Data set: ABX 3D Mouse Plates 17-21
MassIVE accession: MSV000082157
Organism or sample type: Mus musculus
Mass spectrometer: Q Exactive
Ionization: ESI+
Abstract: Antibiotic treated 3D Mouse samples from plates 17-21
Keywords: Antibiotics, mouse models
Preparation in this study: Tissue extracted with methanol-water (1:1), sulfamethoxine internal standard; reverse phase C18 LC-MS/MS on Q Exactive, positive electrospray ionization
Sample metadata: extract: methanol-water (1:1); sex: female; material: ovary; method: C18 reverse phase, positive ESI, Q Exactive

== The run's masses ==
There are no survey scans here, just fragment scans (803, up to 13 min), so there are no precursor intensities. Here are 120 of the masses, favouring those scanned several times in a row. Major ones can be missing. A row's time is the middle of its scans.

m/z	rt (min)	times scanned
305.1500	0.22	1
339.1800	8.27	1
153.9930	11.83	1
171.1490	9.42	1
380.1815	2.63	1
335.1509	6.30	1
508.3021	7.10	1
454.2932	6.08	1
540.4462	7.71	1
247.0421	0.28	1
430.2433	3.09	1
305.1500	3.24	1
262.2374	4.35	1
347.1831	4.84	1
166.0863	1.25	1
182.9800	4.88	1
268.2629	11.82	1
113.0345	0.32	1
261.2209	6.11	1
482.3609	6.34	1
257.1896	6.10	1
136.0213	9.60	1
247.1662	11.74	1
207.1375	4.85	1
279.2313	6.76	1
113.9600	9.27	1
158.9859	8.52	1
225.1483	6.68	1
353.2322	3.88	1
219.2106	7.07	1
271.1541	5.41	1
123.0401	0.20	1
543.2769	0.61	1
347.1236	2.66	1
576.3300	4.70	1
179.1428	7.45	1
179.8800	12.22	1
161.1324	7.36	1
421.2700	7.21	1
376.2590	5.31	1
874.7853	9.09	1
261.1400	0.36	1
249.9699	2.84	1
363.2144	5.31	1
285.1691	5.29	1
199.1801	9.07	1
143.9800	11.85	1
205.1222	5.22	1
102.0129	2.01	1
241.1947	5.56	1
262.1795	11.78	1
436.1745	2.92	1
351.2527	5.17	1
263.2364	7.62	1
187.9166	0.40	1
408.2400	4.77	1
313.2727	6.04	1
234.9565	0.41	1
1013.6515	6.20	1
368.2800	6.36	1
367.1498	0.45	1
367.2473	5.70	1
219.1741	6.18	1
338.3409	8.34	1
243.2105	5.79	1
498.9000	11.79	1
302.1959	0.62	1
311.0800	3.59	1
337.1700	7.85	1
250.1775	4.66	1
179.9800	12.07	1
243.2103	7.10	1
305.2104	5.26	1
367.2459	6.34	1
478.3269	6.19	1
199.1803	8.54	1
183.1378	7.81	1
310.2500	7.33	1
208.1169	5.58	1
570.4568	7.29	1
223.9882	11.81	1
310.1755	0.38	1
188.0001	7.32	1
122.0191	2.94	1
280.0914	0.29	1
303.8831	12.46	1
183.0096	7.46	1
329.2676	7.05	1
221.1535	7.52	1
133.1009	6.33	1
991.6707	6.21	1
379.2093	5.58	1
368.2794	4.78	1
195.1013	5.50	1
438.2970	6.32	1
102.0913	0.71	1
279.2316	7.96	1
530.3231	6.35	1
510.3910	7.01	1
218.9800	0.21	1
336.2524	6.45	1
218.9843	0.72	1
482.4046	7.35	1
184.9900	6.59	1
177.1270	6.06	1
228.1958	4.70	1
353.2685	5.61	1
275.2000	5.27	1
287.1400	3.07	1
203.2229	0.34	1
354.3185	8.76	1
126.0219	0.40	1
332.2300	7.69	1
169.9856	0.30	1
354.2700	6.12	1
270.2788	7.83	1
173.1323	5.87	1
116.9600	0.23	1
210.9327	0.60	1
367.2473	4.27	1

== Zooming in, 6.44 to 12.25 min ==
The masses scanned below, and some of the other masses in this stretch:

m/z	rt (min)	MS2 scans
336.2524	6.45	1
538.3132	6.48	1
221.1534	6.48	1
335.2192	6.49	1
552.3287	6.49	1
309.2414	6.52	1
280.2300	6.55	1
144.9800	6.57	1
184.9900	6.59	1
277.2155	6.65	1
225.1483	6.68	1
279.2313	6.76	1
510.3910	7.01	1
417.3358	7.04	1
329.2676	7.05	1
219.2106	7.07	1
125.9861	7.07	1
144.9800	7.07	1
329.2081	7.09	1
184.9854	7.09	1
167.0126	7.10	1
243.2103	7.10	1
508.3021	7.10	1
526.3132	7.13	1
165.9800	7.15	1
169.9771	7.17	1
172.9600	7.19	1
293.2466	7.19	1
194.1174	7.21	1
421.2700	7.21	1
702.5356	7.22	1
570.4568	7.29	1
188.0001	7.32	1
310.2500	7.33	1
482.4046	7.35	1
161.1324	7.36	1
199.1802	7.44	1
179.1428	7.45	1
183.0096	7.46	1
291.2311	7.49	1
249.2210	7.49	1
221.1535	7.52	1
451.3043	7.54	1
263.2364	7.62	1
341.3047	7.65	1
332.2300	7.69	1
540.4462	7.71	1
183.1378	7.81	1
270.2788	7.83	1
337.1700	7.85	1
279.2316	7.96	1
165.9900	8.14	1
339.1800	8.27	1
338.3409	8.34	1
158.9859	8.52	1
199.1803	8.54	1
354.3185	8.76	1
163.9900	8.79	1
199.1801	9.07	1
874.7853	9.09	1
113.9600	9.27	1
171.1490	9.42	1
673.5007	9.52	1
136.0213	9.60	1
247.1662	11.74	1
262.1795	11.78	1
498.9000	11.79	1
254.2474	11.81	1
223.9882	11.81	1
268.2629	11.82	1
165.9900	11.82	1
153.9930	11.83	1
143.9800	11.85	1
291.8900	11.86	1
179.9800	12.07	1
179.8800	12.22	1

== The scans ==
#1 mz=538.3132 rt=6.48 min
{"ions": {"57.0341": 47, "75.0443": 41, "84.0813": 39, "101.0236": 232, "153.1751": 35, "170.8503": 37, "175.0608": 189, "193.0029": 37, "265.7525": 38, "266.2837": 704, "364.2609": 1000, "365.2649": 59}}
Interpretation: A weak lead: PE O-20:2;O2, C25H48NO9P, [M+H]+. Confidence 0.75.
Peaks:
- 57.0341 C3H5O+
- 75.0443 C3H7O2+
- 101.0236 C4H5O3+
- 175.0608 C7H11O5+
- 266.2837 C18H36N+
- 364.2609 C18H39NO4P+

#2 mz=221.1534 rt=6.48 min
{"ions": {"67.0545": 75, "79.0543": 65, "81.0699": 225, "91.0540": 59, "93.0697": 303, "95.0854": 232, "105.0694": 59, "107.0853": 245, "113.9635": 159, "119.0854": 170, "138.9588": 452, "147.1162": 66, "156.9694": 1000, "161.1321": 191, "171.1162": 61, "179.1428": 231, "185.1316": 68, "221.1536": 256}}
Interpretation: Composition C14H21O2+; not identified further.

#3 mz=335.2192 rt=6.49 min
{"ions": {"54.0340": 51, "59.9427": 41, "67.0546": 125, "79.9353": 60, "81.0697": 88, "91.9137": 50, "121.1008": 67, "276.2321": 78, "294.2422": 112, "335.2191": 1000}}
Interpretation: Tentative composition C18H32NaO4+. Another ion of the same compound would help confirm this.

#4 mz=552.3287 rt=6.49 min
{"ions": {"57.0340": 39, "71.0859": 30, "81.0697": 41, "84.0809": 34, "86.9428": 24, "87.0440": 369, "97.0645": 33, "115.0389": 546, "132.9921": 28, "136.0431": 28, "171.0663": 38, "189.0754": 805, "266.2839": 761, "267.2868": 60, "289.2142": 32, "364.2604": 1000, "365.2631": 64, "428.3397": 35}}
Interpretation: Tentative composition C26H51NO9P+. Confidence 0.58.
Peaks:
- 81.0697 C6H9+
- 87.0440 C4H7O2+
- 115.0389 C5H7O3+
- 189.0754 C8H13O5+
- 266.2839 C18H36N+
- 364.2604 C18H39NO4P+

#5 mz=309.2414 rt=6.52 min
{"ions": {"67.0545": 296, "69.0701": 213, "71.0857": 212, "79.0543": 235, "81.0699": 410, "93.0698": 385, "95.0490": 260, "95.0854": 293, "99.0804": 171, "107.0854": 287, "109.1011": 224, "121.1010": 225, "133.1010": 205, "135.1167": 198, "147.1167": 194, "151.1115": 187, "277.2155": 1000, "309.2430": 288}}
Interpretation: A weak lead: FA 18:3;O methyl ester, C19H32O3, [M+H]+. Confidence 0.63.
Peaks:
- 67.0545 C5H7+
- 69.0701 C5H9+
- 71.0857 C5H11+
- 79.0543 C6H7+
- 81.0699 C6H9+
- 93.0698 C7H9+
- 95.0490 C6H7O+
- 95.0854 C7H11+
- 99.0804 C6H11O+
- 107.0854 C8H11+
- 109.1011 C8H13+
- 121.1010 C9H13+
- 133.1010 C10H13+
- 135.1167 C10H15+
- 147.1167 C11H15+
- 151.1115 C10H15O+
- 277.2155 C18H29O2+ (CH4O lost)
- 309.2430 C19H33O3+ (precursor)

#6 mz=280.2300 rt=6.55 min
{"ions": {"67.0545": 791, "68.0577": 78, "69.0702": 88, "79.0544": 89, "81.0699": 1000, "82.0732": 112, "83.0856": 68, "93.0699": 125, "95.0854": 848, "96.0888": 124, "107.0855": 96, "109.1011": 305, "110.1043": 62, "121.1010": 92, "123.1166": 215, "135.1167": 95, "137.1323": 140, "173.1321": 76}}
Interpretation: Small ions: 79.0544 C6H7+, 69.0702 C5H9+, 67.0545 C5H7+. Formula: undetermined. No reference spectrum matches.

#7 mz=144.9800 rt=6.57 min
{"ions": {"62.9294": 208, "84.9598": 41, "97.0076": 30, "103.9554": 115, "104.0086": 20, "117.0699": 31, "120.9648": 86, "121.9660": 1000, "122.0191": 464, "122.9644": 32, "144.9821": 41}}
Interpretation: Reads as inorganic or metal-containing ion. Confidence 0.80.

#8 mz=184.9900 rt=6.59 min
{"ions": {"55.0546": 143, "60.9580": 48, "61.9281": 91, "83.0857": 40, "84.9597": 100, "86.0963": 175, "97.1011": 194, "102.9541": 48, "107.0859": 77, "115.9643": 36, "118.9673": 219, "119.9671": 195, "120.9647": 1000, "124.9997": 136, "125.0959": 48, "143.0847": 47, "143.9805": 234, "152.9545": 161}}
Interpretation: Reads as inorganic or metal-containing ion. Confidence 0.80.

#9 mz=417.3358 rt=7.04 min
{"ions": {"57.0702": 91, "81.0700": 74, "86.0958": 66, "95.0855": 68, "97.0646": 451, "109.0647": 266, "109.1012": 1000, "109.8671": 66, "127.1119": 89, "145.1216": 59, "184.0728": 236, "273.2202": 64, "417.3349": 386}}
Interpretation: Ion C27H45O3+, likely [M+H]+ of C27H44O3; structure open. Confidence 0.83. Class: Steroids and steroid derivatives.
Peaks:
- 57.0702 C4H9+
- 81.0700 C6H9+
- 95.0855 C7H11+
- 97.0646 C6H9O+
- 109.0647 C7H9O+
- 109.1012 C8H13+
- 127.1119 C8H15O+
- 145.1216 C8H17O2+
- 273.2202 C19H29O+
- 417.3349 C27H45O3+ (precursor)
Candidates for C27H44O3 [M+H]+, with the chance of each:
- CC(C(O)CCC(C)(C)O)C1CCC2C3CCC4=CC(=O)CCC4(C)C3CCC12C, p=0.08
- 20,22-Dihydroxycholest-4-en-3-one, CC(C)CCC(O)C(C)(O)C1CCC2C3CCC4=CC(=O)CCC4(C)C3CCC21C, p=0.07
- CC(CCCC(C)C1CCC2C3CCC4=CC(=O)CCC4(C)C3CCC12C)C(O)O, p=0.04
- CC(CCCC(C)(O)CO)C1CCC2C3CCC4=CC(=O)CCC4(C)C3CCC12C, p=0.04
- none of these, p=0.77

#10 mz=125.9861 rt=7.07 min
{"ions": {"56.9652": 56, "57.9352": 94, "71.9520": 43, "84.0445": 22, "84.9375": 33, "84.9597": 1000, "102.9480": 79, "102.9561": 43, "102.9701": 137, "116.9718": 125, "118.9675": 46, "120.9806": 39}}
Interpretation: Reads as inorganic or metal-containing ion. Confidence 0.80.

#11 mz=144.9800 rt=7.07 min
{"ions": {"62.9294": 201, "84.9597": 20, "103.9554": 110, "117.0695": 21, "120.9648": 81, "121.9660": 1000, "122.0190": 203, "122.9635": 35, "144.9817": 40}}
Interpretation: Reads as inorganic or metal-containing ion. Confidence 0.80.

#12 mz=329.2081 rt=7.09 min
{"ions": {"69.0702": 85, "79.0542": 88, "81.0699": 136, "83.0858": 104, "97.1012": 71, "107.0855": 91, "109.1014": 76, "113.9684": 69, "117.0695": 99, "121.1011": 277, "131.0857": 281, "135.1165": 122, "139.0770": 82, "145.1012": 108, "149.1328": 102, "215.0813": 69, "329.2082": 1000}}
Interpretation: Tentative composition C19H30NaO3+. This scan alone may not settle the call. Confidence 0.82.
Peaks:
- 69.0702 C5H9+
- 79.0542 C6H7+
- 81.0699 C6H9+
- 83.0858 C6H11+
- 97.1012 C7H13+
- 107.0855 C8H11+
- 109.1014 C8H13+
- 117.0695 C9H9+
- 121.1011 C9H13+
- 131.0857 C10H11+
- 135.1165 C10H15+
- 145.1012 C11H13+
- 149.1328 C11H17+
- 329.2082 C19H30NaO3+ (precursor)
Candidates for C19H30O3 [M+Na]+, with the chance of each:
- Oxandrolone, CC12COC(=O)CC1CCC1C2CCC2(C)C1CCC2(C)O, p=0.33
- none of these, p=0.67

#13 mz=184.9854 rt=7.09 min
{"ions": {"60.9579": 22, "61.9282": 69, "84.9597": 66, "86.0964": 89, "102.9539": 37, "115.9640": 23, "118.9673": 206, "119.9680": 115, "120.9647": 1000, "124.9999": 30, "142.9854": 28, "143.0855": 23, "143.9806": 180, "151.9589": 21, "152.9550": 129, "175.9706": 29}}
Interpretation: Reads as inorganic or metal-containing ion. Confidence 0.80.

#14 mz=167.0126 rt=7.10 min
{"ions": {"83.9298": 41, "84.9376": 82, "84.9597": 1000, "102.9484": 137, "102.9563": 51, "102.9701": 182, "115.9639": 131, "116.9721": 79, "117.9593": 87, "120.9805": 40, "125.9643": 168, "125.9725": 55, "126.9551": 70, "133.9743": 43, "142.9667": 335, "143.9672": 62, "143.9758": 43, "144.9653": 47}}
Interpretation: Reads as inorganic or metal-containing ion. Confidence 0.80.

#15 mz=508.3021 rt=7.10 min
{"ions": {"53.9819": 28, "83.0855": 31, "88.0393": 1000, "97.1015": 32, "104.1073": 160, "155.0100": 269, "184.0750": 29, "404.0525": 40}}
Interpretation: Tentative composition C24H47NO8P+. Confidence 0.81. Class: Glycerophospholipids.
Peaks:
- 88.0393 C3H6NO2+
- 104.1073 C5H14NO+
- 155.0100 C3H8O5P+

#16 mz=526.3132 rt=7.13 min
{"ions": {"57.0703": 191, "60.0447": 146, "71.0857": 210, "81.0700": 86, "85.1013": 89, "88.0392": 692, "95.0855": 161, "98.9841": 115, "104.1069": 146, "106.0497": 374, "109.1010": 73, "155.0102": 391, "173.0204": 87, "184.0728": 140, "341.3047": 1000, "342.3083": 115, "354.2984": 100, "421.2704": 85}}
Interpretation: A weak lead: LPS 18:0, C24H48NO9P, [M+H]+. Confidence 0.69.
Peaks:
- 57.0703 C4H9+
- 60.0447 C2H6NO+
- 71.0857 C5H11+
- 81.0700 C6H9+
- 85.1013 C6H13+
- 88.0392 C3H6NO2+
- 95.0855 C7H11+
- 98.9841 H4O4P+
- 104.1069 C5H14NO+
- 106.0497 C3H8NO3+
- 109.1010 C8H13+
- 155.0102 C3H8O5P+
- 173.0204 C3H10O6P+
- 184.0728 C5H15NO4P+
- 341.3047 C21H41O3+
- 354.2984 C21H40NO3+
- 421.2704 C21H42O6P+

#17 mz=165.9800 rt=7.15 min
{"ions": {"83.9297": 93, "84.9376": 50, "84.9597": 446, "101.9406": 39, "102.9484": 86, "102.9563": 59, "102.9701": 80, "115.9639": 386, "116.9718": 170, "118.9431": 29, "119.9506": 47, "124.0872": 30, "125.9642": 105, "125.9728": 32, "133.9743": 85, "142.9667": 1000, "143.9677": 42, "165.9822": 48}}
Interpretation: Reads as inorganic or metal-containing ion. Confidence 0.80.

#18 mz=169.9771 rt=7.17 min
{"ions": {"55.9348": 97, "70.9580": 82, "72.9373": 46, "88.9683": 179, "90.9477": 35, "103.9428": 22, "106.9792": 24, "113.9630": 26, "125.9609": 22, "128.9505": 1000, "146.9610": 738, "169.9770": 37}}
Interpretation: Reads as inorganic or metal-containing ion. Confidence 0.80.

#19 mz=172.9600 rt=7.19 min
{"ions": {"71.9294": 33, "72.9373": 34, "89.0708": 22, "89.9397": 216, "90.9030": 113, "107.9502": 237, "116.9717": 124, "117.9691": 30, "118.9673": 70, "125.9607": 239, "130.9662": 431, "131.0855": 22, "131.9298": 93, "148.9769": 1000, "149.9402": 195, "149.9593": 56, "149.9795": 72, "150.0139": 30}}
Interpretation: Reads as inorganic or metal-containing ion. Confidence 0.80.

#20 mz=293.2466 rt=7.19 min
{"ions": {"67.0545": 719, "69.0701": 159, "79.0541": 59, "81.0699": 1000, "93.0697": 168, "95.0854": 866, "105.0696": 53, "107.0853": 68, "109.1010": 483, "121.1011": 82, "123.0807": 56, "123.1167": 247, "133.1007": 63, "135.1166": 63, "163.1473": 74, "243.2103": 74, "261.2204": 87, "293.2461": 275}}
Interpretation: A weak lead: FA 18:3 methyl ester, C19H32O2, [M+H]+. Confidence 0.53.
Peaks:
- 67.0545 C5H7+
- 69.0701 C5H9+
- 79.0541 C6H7+
- 81.0699 C6H9+
- 93.0697 C7H9+
- 95.0854 C7H11+
- 105.0696 C8H9+
- 107.0853 C8H11+
- 109.1010 C8H13+
- 121.1011 C9H13+
- 123.0807 C8H11O+
- 123.1167 C9H15+
- 133.1007 C10H13+
- 135.1166 C10H15+
- 163.1473 C12H19+
- 243.2103 C18H27+
- 261.2204 C18H29O+ (CH4O lost)
- 293.2461 C19H33O2+ (precursor)

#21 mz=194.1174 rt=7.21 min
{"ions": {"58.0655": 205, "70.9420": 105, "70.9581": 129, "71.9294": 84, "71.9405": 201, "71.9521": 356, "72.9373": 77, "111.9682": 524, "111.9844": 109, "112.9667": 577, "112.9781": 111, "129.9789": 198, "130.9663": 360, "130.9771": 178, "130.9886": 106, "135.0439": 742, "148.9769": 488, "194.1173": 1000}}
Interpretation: [M]+ of C11H16NO2; best candidate, uncertain: (4-carboxyphenyl)methyl-trimethylazanium, C[N+](C)(C)Cc1ccc(C(=O)O)cc1. Much of the strong signal is not assigned to this ion.

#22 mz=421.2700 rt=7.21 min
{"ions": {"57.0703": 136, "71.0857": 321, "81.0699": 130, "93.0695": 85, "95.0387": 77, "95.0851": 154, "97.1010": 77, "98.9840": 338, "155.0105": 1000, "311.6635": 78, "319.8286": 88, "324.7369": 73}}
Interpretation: Tentative composition C21H42O6P+. Confidence 0.74.
Peaks:
- 57.0703 C4H9+
- 71.0857 C5H11+
- 81.0699 C6H9+
- 93.0695 C7H9+
- 95.0851 C7H11+
- 97.1010 C7H13+
- 98.9840 H4O4P+
- 155.0105 C3H8O5P+
Candidates for C21H41O6P [M+H]+, with the chance of each:
- CPA(18:0/0:0), CCCCCCCCCCCCCCCCCC(=O)OCC1COP(=O)(O)O1, p=0.41
- none of these, p=0.59

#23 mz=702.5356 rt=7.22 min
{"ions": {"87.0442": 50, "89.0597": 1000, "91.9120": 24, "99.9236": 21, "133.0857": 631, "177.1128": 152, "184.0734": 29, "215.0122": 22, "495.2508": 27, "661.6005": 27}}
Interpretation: Ion C35H76NO12+, likely [M+NH4]+ of C35H72O12; structure open. Confidence 0.85. Class: Organooxygen compounds.
Peaks:
- 87.0442 C4H7O2+
- 89.0597 C4H9O2+
- 133.0857 C6H13O3+
- 177.1128 C8H17O4+
Candidates for C35H72O12 [M+NH4]+, with the chance of each:
- CCCCCCCCCCCCCOCCOCCOCCOCCOCCOCCOCCOCCOCCOCCOCCO, p=0.46
- CC(C)CCCCCCCCCCOCCOCCOCCOCCOCCOCCOCCOCCOCCOCCOCCO, p=0.04
- none of these, p=0.50

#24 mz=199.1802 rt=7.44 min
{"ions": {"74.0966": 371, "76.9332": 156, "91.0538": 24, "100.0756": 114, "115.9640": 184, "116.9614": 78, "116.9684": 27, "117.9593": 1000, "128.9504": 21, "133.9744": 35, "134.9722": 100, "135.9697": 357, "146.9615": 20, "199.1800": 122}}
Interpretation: Ion C11H23N2O+, likely [M+H]+ of C11H22N2O; structure open. Much of the strong signal is not assigned to this ion.

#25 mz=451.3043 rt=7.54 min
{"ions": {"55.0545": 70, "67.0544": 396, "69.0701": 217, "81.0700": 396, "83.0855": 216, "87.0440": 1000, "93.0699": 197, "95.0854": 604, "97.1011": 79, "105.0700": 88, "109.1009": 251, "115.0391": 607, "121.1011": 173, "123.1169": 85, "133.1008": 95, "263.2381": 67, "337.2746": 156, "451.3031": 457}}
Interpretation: Formula candidates: C26H43O6+, score 0.86. If C26H43O6+: assigned ions: 337.2746 C21H37O3+, 133.1008 C10H13+, 123.1169 C9H15+, 121.1011 C9H13+, 115.0391 C5H7O3+, 109.1009 C8H13+, 105.0700 C8H9+, 97.1011 C7H13+, 95.0854 C7H11+, 93.0699 C7H9+, 87.0440 C4H7O2+, 83.0855 C6H11+, 81.0700 C6H9+, 69.0701 C5H9+, 67.0544 C5H7+, 55.0545 C4H7+. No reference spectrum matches.

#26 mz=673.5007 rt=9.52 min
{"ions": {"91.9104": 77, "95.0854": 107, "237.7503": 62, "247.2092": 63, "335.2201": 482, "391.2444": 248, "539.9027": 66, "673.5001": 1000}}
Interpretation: Small ions: 95.0854 C7H11+. Formula candidates: C39H70NaO7+, score 0.19. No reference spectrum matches.

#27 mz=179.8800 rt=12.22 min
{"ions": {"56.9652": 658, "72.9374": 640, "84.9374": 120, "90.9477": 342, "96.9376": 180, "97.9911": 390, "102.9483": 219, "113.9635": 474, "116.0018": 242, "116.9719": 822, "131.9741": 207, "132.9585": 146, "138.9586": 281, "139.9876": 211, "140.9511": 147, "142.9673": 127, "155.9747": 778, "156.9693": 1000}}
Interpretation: Reads as inorganic or metal-containing ion. Confidence 0.80.

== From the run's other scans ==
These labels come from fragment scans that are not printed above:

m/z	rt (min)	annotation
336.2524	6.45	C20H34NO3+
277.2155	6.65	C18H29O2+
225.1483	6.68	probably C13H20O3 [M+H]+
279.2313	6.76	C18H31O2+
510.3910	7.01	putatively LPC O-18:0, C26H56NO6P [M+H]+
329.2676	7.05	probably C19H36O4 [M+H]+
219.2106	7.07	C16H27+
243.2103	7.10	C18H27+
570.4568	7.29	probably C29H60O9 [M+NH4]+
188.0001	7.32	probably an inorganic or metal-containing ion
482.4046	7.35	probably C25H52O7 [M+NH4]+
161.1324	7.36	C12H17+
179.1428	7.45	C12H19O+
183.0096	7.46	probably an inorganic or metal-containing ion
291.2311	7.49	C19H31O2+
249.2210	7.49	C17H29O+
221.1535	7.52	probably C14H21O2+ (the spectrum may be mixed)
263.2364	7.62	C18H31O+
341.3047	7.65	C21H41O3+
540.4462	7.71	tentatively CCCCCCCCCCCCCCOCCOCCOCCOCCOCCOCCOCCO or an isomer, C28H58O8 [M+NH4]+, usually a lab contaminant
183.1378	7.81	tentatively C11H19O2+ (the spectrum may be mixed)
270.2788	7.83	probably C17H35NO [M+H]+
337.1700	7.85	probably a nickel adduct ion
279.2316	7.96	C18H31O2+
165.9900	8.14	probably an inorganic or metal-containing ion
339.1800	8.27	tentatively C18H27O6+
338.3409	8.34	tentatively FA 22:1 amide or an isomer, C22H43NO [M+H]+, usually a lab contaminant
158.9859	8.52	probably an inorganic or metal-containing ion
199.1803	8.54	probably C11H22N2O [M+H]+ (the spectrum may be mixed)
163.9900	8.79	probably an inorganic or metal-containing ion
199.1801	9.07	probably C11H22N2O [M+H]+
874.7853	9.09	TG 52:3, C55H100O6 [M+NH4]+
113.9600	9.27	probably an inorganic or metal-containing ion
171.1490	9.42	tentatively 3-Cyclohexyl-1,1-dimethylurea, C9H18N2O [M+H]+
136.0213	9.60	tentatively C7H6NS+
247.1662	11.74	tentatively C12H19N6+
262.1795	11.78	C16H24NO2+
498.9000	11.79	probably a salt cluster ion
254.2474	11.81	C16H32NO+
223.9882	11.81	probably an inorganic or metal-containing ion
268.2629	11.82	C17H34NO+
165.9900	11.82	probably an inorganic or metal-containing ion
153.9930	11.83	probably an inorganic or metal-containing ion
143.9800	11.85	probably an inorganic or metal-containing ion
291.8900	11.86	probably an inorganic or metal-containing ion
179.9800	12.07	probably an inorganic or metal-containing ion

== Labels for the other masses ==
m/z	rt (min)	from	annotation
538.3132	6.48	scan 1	tentatively PE O-20:2;O2, C25H48NO9P [M+H]+
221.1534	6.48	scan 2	probably C14H21O2+
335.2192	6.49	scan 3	tentatively C18H32NaO4+
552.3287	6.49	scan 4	tentatively C26H51NO9P+
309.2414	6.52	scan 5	tentatively FA 18:3;O methyl ester, C19H32O3 [M+H]+
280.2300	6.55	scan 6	unknown
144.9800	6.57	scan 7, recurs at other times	probably an inorganic or metal-containing ion (perhaps background, or a peak's tail)
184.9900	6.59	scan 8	probably an inorganic or metal-containing ion
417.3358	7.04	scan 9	probably C27H44O3 [M+H]+
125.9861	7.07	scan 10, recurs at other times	probably an inorganic or metal-containing ion (perhaps background, or a peak's tail)
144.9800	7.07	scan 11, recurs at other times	probably an inorganic or metal-containing ion (perhaps background, or a peak's tail)
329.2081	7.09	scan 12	tentatively C19H30NaO3+
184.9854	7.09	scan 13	probably an inorganic or metal-containing ion
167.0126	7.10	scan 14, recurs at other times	probably an inorganic or metal-containing ion (perhaps background, or a peak's tail)
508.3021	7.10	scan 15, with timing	probably [M+H-H2O]+ of the molecule that gives 526.3132 (tentatively LPS 18:0)
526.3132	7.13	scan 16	tentatively LPS 18:0, C24H48NO9P [M+H]+
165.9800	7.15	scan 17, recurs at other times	probably an inorganic or metal-containing ion (perhaps background, or a peak's tail)
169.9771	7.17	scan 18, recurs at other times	probably an inorganic or metal-containing ion (perhaps background, or a peak's tail)
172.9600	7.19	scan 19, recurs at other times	probably an inorganic or metal-containing ion (perhaps background, or a peak's tail)
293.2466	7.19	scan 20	tentatively FA 18:3 methyl ester, C19H32O2 [M+H]+
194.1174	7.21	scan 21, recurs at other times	tentatively (4-carboxyphenyl)methyl-trimethylazanium, C11H16NO2 [M]+ (the spectrum may be mixed), usually a lab contaminant (perhaps background, or a peak's tail)
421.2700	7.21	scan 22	tentatively C21H42O6P+
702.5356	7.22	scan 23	probably C35H72O12 [M+NH4]+
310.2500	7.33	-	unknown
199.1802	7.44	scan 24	probably C11H22N2O [M+H]+ (the spectrum may be mixed)
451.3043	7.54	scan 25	unknown
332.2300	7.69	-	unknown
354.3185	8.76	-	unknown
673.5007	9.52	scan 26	unknown
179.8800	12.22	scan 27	probably an inorganic or metal-containing ion

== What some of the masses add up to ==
- At 7.13 min, 2 masses probably come from one molecule, tentatively LPS 18:0 (C24H48NO9P): 526.3132 [M+H]+ and 508.3021 [M+H-H2O]+.